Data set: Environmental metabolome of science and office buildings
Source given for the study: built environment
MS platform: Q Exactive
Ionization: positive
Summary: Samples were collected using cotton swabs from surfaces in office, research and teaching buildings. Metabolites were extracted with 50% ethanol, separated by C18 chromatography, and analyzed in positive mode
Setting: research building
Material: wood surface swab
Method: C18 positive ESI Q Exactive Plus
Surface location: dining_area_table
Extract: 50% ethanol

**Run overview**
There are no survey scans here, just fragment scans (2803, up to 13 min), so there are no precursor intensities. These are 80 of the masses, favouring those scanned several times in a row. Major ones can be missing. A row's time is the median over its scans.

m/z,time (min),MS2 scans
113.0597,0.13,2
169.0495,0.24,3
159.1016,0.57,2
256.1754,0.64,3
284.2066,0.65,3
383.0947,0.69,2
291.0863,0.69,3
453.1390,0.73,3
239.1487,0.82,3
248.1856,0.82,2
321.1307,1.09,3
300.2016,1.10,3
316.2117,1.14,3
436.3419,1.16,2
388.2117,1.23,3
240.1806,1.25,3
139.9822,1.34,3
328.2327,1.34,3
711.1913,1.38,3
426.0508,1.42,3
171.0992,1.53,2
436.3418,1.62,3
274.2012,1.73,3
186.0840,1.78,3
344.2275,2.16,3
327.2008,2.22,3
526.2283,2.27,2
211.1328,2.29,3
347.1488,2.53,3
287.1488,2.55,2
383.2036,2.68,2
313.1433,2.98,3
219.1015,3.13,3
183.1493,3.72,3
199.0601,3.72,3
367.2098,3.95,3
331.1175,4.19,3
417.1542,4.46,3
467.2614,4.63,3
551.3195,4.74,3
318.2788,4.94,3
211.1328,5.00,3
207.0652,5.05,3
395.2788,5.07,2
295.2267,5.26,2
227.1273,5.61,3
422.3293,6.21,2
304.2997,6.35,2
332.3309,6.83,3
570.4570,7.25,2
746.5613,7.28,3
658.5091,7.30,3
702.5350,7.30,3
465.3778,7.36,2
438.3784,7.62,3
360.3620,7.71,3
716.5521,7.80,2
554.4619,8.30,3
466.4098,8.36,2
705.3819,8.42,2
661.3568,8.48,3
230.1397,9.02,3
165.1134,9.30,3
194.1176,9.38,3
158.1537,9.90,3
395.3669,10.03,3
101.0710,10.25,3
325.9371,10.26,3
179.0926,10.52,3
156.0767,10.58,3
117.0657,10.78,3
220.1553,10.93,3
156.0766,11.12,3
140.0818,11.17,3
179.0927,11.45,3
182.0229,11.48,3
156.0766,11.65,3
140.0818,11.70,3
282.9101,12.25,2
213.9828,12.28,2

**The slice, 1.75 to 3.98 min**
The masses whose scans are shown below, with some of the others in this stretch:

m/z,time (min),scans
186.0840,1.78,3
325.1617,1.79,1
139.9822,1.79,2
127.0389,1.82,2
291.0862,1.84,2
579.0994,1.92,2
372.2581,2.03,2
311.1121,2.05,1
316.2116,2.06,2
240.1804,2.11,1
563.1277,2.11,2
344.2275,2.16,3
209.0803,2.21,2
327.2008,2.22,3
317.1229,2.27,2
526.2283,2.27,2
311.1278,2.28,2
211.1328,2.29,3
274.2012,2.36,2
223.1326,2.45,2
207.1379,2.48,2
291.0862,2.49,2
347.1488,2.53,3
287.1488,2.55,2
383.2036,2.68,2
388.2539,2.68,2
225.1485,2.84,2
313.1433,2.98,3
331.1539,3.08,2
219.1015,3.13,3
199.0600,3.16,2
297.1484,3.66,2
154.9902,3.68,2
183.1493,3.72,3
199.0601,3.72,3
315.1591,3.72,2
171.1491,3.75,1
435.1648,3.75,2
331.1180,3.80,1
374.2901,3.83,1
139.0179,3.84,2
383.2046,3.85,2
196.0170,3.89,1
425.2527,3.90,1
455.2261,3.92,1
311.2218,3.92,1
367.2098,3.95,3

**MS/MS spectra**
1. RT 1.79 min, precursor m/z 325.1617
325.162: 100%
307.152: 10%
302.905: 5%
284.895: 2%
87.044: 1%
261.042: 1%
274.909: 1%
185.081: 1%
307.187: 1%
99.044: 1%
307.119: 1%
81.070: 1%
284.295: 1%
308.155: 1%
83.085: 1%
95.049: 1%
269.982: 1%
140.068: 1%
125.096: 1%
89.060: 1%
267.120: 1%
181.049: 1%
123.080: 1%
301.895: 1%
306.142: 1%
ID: Ion C15H26NaO6+, likely [M+Na]+ of C15H26O6; structure open.
Peak assignments:
  m/z 81.070 C6H9+
  m/z 83.085 C6H11+
  m/z 87.044 C4H7O2+
  m/z 89.060 C4H9O2+
  m/z 95.049 C6H7O+
  m/z 99.044 C5H7O2+
  m/z 123.080 C8H11O+
  m/z 125.096 C8H13O+
  m/z 185.081 C9H13O4+
  m/z 267.120 C12H20NaO5+
  m/z 307.152 C15H24NaO5+
  m/z 325.162 C15H26NaO6+ (precursor)

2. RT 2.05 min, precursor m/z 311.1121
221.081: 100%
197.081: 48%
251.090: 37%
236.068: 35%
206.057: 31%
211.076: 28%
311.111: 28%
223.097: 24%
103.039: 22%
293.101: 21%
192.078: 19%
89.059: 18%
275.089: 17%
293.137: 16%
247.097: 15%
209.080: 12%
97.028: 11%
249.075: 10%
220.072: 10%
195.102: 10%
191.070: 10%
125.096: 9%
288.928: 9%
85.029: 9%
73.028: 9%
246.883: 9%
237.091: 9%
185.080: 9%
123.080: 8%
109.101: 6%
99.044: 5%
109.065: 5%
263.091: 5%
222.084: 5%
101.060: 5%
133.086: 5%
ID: Ion formula C15H19O7+; adduct and structure open. A better scan would help confirm this.
Peak assignments:
  m/z 73.028 C3H5O2+
  m/z 85.029 C4H5O2+
  m/z 89.059 C4H9O2+
  m/z 97.028 C5H5O2+
  m/z 99.044 C5H7O2+
  m/z 101.060 C5H9O2+
  m/z 103.039 C4H7O3+
  m/z 109.065 C7H9O+
  m/z 109.101 C8H13+
  m/z 123.080 C8H11O+
  m/z 125.096 C8H13O+
  m/z 133.086 C6H13O3+
  m/z 185.080 C9H13O4+
  m/z 191.070 C11H11O3+
  m/z 192.078 C11H12O3+•
  m/z 195.102 C11H15O3+
  m/z 197.081 C10H13O4+
  m/z 206.057 C11H10O4+•
  m/z 209.080 C11H13O4+
  m/z 211.076 C14H11O2+
  m/z 220.072 C12H12O4+•
  m/z 221.081 C12H13O4+
  m/z 223.097 C12H15O4+
  m/z 236.068 C12H12O5+•
  m/z 247.097 C14H15O4+
  m/z 249.075 C13H13O5+
  m/z 251.090 C13H15O5+
  m/z 263.091 C14H15O5+
  m/z 293.101 C15H17O6+
  m/z 311.111 C15H19O7+ (precursor)

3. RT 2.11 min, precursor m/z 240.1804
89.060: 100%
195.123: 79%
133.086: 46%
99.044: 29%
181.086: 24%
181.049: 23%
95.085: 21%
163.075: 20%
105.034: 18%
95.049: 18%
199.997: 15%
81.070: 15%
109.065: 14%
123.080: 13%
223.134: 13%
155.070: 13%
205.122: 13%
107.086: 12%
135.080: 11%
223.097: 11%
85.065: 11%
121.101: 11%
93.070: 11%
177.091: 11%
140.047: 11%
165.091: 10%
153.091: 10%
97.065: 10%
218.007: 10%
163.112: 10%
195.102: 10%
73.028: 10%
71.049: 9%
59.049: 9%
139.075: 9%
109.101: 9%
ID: Ion C10H26NO5+, likely [M+NH4]+ of C10H22O5; structure open.
Peak assignments:
  m/z 59.049 C3H7O+
  m/z 71.049 C4H7O+
  m/z 73.028 C3H5O2+
  m/z 81.070 C6H9+
  m/z 85.065 C5H9O+
  m/z 89.060 C4H9O2+
  m/z 93.070 C7H9+
  m/z 95.049 C6H7O+
  m/z 95.085 C7H11+
  m/z 97.065 C6H9O+
  m/z 99.044 C5H7O2+
  m/z 107.086 C8H11+
  m/z 109.065 C7H9O+
  m/z 109.101 C8H13+
  m/z 121.101 C9H13+
  m/z 123.080 C8H11O+
  m/z 195.123 C8H19O5+

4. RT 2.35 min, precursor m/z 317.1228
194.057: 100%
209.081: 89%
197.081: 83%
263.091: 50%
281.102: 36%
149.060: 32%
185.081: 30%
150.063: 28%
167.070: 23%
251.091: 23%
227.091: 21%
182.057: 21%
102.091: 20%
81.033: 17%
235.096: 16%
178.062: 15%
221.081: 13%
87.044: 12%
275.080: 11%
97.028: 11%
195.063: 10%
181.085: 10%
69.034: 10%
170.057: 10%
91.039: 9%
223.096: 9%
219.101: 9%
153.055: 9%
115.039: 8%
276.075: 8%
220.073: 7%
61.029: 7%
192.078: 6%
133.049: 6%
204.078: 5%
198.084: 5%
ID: Ion C14H21O8+, likely [M+H]+ of C14H20O8; structure open.
Peak assignments:
  m/z 61.029 C2H5O2+
  m/z 69.034 C4H5O+
  m/z 81.033 C5H5O+
  m/z 87.044 C4H7O2+
  m/z 91.039 C3H7O3+
  m/z 97.028 C5H5O2+
  m/z 115.039 C5H7O3+
  m/z 133.049 C5H9O4+
  m/z 149.060 C9H9O2+
  m/z 153.055 C8H9O3+
  m/z 167.070 C9H11O3+
  m/z 178.062 C10H10O3+•
  m/z 181.085 C10H13O3+
  m/z 182.057 C9H10O4+•
  m/z 185.081 C9H13O4+
  m/z 194.057 C10H10O4+•
  m/z 197.081 C10H13O4+
  m/z 209.081 C11H13O4+
  m/z 219.101 C13H15O3+
  m/z 221.081 C12H13O4+
  m/z 223.096 C12H15O4+
  m/z 227.091 C11H15O5+
  m/z 235.096 C13H15O4+
  m/z 251.091 C13H15O5+
  m/z 263.091 C14H15O5+
  m/z 281.102 C14H17O6+

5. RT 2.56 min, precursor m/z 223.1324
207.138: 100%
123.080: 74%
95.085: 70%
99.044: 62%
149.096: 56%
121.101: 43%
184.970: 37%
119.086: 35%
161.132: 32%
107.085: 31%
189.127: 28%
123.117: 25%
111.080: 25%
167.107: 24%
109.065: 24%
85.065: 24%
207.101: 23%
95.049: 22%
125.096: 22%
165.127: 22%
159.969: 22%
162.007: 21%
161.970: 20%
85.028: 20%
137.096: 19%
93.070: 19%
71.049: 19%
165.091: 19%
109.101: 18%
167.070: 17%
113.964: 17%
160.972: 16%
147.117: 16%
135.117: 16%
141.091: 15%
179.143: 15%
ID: Ion formula C13H19O3+; adduct and structure open. A better scan would help confirm this.
Peak assignments:
  m/z 71.049 C4H7O+
  m/z 85.028 C4H5O2+
  m/z 85.065 C5H9O+
  m/z 93.070 C7H9+
  m/z 95.049 C6H7O+
  m/z 95.085 C7H11+
  m/z 99.044 C5H7O2+
  m/z 107.085 C8H11+
  m/z 109.065 C7H9O+
  m/z 109.101 C8H13+
  m/z 111.080 C7H11O+
  m/z 119.086 C9H11+
  m/z 121.101 C9H13+
  m/z 123.080 C8H11O+
  m/z 123.117 C9H15+
  m/z 125.096 C8H13O+
  m/z 135.117 C10H15+
  m/z 137.096 C9H13O+
  m/z 141.091 C8H13O2+
  m/z 147.117 C11H15+
  m/z 149.096 C10H13O+
  m/z 161.132 C12H17+
  m/z 165.091 C10H13O2+
  m/z 165.127 C11H17O+
  m/z 167.070 C9H11O3+
  m/z 167.107 C10H15O2+
  m/z 179.143 C12H19O+
  m/z 207.101 C12H15O3+

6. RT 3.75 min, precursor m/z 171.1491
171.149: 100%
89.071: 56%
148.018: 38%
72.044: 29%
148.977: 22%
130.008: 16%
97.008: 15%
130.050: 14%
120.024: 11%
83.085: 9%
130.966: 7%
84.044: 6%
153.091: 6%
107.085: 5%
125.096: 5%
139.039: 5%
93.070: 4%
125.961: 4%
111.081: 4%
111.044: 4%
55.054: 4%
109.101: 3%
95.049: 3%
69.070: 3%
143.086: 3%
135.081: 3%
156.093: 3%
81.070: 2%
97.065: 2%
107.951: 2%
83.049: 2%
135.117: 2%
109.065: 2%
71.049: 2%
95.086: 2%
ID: Tentatively 3-Cyclohexyl-1,1-dimethylurea, CN(C)C(=O)NC1CCCCC1 or a related isomer (C9H18N2O, [M+H]+).

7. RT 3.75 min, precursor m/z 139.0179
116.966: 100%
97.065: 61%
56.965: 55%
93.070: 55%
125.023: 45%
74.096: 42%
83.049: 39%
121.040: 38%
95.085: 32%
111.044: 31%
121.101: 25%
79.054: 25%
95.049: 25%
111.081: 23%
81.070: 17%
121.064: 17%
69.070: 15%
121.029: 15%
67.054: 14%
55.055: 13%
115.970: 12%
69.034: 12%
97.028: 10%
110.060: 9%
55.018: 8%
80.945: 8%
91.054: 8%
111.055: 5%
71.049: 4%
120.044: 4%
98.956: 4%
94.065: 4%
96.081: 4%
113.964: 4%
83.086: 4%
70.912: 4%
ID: By mass alone: 55.055 C4H7+.

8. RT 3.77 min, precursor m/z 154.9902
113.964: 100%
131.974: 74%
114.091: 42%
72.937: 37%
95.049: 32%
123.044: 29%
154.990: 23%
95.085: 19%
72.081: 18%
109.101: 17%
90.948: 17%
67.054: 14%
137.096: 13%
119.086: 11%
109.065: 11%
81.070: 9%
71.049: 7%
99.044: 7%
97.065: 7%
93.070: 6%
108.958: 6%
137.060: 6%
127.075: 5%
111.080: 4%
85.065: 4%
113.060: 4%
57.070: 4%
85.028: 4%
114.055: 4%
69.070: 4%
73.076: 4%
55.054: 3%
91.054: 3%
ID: Probably not a sample metabolite as such: iron adduct ion, FeC4H7N2O+.

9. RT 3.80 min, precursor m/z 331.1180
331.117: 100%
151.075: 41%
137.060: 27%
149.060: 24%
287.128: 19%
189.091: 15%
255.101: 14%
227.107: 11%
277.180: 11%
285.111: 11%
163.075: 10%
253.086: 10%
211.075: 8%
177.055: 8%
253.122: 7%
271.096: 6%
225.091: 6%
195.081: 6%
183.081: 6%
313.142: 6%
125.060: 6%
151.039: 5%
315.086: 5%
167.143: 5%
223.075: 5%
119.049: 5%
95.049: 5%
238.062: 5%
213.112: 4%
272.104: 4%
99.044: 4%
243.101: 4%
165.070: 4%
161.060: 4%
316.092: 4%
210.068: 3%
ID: Ion C18H19O6+, likely [M+H]+ of C18H18O6; structure open.
Peak assignments:
  m/z 95.049 C6H7O+
  m/z 99.044 C5H7O2+
  m/z 119.049 C8H7O+
  m/z 125.060 C7H9O2+
  m/z 137.060 C8H9O2+
  m/z 149.060 C9H9O2+
  m/z 151.039 C8H7O3+
  m/z 151.075 C9H11O2+
  m/z 161.060 C10H9O2+
  m/z 163.075 C10H11O2+
  m/z 165.070 C13H9+
  m/z 177.055 C10H9O3+
  m/z 183.081 C13H11O+
  m/z 189.091 C12H13O2+
  m/z 195.081 C14H11O+
  m/z 211.075 C14H11O2+
  m/z 223.075 C15H11O2+
  m/z 225.091 C15H13O2+
  m/z 227.107 C15H15O2+
  m/z 238.062 C15H10O3+•
  m/z 243.101 C15H15O3+
  m/z 253.086 C16H13O3+
  m/z 253.122 C17H17O2+
  m/z 255.101 C16H15O3+
  m/z 271.096 C16H15O4+
  m/z 272.104 C16H16O4+•
  m/z 285.111 C17H17O4+
  m/z 287.128 C17H19O4+
  m/z 315.086 C17H15O6+
  m/z 331.117 C18H19O6+ (precursor)

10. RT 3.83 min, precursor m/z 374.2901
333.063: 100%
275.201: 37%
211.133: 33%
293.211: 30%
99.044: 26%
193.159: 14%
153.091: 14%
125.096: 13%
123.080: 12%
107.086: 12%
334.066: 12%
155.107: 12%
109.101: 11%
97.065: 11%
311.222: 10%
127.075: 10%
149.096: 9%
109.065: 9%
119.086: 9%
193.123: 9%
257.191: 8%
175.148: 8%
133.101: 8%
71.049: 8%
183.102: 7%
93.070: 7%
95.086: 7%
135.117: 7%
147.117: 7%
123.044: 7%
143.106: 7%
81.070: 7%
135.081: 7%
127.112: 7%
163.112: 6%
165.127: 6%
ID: Ion C20H40NO5+, likely [M+NH4]+ of C20H36O5; structure open. A better scan would help confirm this.
Peak assignments:
  m/z 71.049 C4H7O+
  m/z 81.070 C6H9+
  m/z 93.070 C7H9+
  m/z 95.086 C7H11+
  m/z 97.065 C6H9O+
  m/z 99.044 C5H7O2+
  m/z 107.086 C8H11+
  m/z 109.065 C7H9O+
  m/z 109.101 C8H13+
  m/z 119.086 C9H11+
  m/z 123.044 C7H7O2+
  m/z 123.080 C8H11O+
  m/z 125.096 C8H13O+
  m/z 127.075 C7H11O2+
  m/z 127.112 C8H15O+
  m/z 133.101 C10H13+
  m/z 135.081 C9H11O+
  m/z 135.117 C10H15+
  m/z 143.106 C8H15O2+
  m/z 147.117 C11H15+
  m/z 149.096 C10H13O+
  m/z 153.091 C9H13O2+
  m/z 155.107 C9H15O2+
  m/z 163.112 C11H15O+
  m/z 165.127 C11H17O+
  m/z 175.148 C13H19+
  m/z 183.102 C10H15O3+
  m/z 193.123 C12H17O2+
  m/z 193.159 C13H21O+
  m/z 257.191 C18H25O+
  m/z 275.201 C18H27O2+
  m/z 293.211 C18H29O3+
  m/z 311.222 C18H31O4+

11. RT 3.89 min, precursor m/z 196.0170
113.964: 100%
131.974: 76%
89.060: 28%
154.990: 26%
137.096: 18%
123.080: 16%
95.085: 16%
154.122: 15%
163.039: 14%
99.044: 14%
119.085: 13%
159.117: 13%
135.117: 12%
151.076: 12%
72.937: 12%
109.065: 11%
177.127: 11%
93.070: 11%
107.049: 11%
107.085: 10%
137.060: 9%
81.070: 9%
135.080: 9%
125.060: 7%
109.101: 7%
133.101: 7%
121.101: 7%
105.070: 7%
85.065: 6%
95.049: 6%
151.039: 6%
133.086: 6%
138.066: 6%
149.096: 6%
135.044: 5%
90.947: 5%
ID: Probably not a sample metabolite as such: iron adduct ion, FeC6H10N3O+.

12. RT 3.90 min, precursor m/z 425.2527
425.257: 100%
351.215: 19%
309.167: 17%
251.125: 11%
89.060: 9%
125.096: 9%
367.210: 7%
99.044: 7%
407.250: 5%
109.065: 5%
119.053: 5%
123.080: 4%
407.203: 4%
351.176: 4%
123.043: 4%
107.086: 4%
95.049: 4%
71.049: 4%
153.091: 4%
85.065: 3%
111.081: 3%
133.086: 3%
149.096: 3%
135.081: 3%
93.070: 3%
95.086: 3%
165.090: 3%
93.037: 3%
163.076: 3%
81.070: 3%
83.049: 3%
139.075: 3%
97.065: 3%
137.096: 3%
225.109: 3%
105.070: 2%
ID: By mass alone: 153.091 C9H13O2+, 149.096 C10H13O+, 139.075 C8H11O2+, 137.096 C9H13O+, 135.081 C9H11O+, 133.086 C6H13O3+, 125.096 C8H13O+, 123.080 C8H11O+, 111.081 C7H11O+, 109.065 C7H9O+, 107.086 C8H11+, 105.070 C8H9+, 99.044 C5H7O2+, 97.065 C6H9O+, 95.086 C7H11+, 95.049 C6H7O+, 93.070 C7H9+, 89.060 C4H9O2+, 85.065 C5H9O+, 83.049 C5H7O+, 81.070 C6H9+, 71.049 C4H7O+. Possible markers: 133.086 (polyethylene glycol unit), 89.060 (polyethylene glycol unit).

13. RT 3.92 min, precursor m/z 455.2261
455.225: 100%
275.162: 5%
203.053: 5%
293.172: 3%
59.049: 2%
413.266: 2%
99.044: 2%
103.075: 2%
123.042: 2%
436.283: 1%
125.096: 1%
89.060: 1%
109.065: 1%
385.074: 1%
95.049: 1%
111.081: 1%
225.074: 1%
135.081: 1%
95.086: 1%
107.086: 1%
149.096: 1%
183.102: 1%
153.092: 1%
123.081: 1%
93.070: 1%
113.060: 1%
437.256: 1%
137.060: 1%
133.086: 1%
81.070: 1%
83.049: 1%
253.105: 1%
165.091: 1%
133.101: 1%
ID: Mass differences fit C6H10O5 to 293.172. By mass alone: 165.091 C10H13O2+, 149.096 C10H13O+, 135.081 C9H11O+, 133.101 C10H13+, 133.086 C6H13O3+, 125.096 C8H13O+, 123.081 C8H11O+, 113.060 C6H9O2+, 111.081 C7H11O+, 109.065 C7H9O+, 107.086 C8H11+, 103.075 C5H11O2+, 99.044 C5H7O2+, 95.086 C7H11+, 95.049 C6H7O+, 93.070 C7H9+, 89.060 C4H9O2+, 83.049 C5H7O+, 81.070 C6H9+, 59.049 C3H7O+. Possible markers: 89.060 (polyethylene glycol unit).

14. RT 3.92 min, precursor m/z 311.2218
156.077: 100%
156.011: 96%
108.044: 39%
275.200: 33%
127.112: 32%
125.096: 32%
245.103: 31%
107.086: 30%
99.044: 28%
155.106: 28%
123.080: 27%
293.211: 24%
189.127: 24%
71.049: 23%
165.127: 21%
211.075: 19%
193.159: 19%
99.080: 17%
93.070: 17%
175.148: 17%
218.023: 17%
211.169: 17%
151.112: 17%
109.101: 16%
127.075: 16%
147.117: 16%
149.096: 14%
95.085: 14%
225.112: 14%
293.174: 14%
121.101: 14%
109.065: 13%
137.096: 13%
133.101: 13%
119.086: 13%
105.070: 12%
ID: Ion formula C18H31O4+; adduct and structure open. A better scan would help confirm this.
Peak assignments:
  m/z 71.049 C4H7O+
  m/z 93.070 C7H9+
  m/z 95.085 C7H11+
  m/z 99.044 C5H7O2+
  m/z 99.080 C6H11O+
  m/z 105.070 C8H9+
  m/z 107.086 C8H11+
  m/z 109.065 C7H9O+
  m/z 109.101 C8H13+
  m/z 119.086 C9H11+
  m/z 121.101 C9H13+
  m/z 123.080 C8H11O+
  m/z 125.096 C8H13O+
  m/z 127.075 C7H11O2+
  m/z 127.112 C8H15O+
  m/z 133.101 C10H13+
  m/z 137.096 C9H13O+
  m/z 147.117 C11H15+
  m/z 149.096 C10H13O+
  m/z 151.112 C10H15O+
  m/z 155.106 C9H15O2+
  m/z 165.127 C11H17O+
  m/z 175.148 C13H19+
  m/z 193.159 C13H21O+
  m/z 211.169 C13H23O2+
  m/z 225.112 C12H17O4+
  m/z 275.200 C18H27O2+
  m/z 293.211 C18H29O3+

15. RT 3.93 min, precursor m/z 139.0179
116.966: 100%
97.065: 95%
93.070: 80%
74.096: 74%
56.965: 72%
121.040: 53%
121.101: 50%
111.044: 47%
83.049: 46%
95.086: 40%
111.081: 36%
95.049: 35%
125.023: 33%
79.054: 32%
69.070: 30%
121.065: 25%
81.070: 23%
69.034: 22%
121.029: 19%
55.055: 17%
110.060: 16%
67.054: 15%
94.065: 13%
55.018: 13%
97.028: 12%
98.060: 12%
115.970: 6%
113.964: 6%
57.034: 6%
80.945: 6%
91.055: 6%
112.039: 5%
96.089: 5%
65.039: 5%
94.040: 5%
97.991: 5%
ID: By mass alone: 57.034 C3H5O+, 55.055 C4H7+.

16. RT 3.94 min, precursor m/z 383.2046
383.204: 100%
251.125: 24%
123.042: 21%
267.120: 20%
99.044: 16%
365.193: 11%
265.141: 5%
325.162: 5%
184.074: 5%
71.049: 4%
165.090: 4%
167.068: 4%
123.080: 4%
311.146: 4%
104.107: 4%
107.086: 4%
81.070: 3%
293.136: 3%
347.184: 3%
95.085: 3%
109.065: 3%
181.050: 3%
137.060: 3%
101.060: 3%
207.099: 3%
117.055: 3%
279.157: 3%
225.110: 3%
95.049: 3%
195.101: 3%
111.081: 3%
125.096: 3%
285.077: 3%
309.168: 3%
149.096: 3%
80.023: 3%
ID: Best ion formula, uncertain: C18H32NaO7+. Another ion of the same compound would help confirm this.
Peak assignments:
  m/z 71.049 C4H7O+
  m/z 81.070 C6H9+
  m/z 95.049 C6H7O+
  m/z 95.085 C7H11+
  m/z 99.044 C5H7O2+
  m/z 101.060 C5H9O2+
  m/z 107.086 C8H11+
  m/z 109.065 C7H9O+
  m/z 111.081 C7H11O+
  m/z 117.055 C5H9O3+
  m/z 123.042 C5H8NaO2+
  m/z 123.080 C8H11O+
  m/z 125.096 C8H13O+
  m/z 137.060 C8H9O2+
  m/z 149.096 C10H13O+
  m/z 165.090 C10H13O2+
  m/z 167.068 C7H12NaO3+
  m/z 181.050 C9H9O4+
  m/z 195.101 C11H15O3+
  m/z 207.099 C10H16NaO3+
  m/z 225.110 C10H18NaO4+
  m/z 251.125 C12H20NaO4+
  m/z 265.141 C13H22NaO4+
  m/z 267.120 C12H20NaO5+
  m/z 279.157 C14H24NaO4+
  m/z 293.136 C14H22NaO5+
  m/z 309.168 C15H26NaO5+
  m/z 311.146 C14H24NaO6+
  m/z 325.162 C15H26NaO6+
  m/z 365.193 C18H30NaO6+
  m/z 383.204 C18H32NaO7+ (precursor)

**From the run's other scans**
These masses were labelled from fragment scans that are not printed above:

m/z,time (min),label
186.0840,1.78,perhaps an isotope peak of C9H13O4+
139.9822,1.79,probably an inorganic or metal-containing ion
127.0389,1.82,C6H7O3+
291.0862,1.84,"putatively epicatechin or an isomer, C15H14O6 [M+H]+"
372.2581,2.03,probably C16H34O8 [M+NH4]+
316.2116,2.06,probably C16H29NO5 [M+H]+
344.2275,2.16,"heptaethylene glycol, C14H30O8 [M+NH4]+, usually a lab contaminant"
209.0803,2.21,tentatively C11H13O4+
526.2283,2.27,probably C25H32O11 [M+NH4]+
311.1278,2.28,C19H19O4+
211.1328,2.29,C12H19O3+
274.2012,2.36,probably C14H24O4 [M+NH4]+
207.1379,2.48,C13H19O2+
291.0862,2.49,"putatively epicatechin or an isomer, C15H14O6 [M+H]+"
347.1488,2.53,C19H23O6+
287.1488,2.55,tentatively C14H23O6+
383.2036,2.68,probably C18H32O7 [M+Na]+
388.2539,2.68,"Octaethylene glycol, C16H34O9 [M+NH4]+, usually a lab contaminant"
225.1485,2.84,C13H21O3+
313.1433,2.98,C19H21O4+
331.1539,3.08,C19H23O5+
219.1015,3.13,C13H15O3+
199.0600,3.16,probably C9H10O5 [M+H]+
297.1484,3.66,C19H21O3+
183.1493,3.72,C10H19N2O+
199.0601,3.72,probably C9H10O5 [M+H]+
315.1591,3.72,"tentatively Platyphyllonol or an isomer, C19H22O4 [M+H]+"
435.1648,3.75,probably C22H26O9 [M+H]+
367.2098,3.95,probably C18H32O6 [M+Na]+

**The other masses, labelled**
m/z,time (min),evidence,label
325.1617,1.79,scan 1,probably C15H26O6 [M+Na]+
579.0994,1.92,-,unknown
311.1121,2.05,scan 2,probably C15H19O7+
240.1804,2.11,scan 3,probably C10H22O5 [M+NH4]+
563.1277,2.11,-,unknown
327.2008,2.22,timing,"probably [M+H]+ of the molecule that gives 344.2275 (heptaethylene glycol), usually a lab contaminant"
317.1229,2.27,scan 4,probably C14H20O8 [M+H]+
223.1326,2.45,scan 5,probably C13H19O3+
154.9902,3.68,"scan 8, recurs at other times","probably an iron adduct ion (perhaps background, or a peak's tail)"
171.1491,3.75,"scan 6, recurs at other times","tentatively 3-Cyclohexyl-1,1-dimethylurea or an isomer, C9H18N2O [M+H]+ (perhaps background, or a peak's tail)"
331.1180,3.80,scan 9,probably C18H18O6 [M+H]+
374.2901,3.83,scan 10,probably C20H36O5 [M+NH4]+
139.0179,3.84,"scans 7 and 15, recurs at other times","unknown (perhaps background, or a peak's tail)"
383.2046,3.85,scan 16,tentatively C18H32NaO7+
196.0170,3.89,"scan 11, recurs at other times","probably an iron adduct ion (perhaps background, or a peak's tail)"
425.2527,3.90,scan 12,unknown
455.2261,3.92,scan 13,unknown
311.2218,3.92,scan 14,probably C18H31O4+

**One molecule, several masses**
- At 2.16 min, 2 masses probably come from one molecule, heptaethylene glycol (C14H30O8), usually a lab contaminant: 344.2275 [M+NH4]+ and 327.2008 [M+H]+.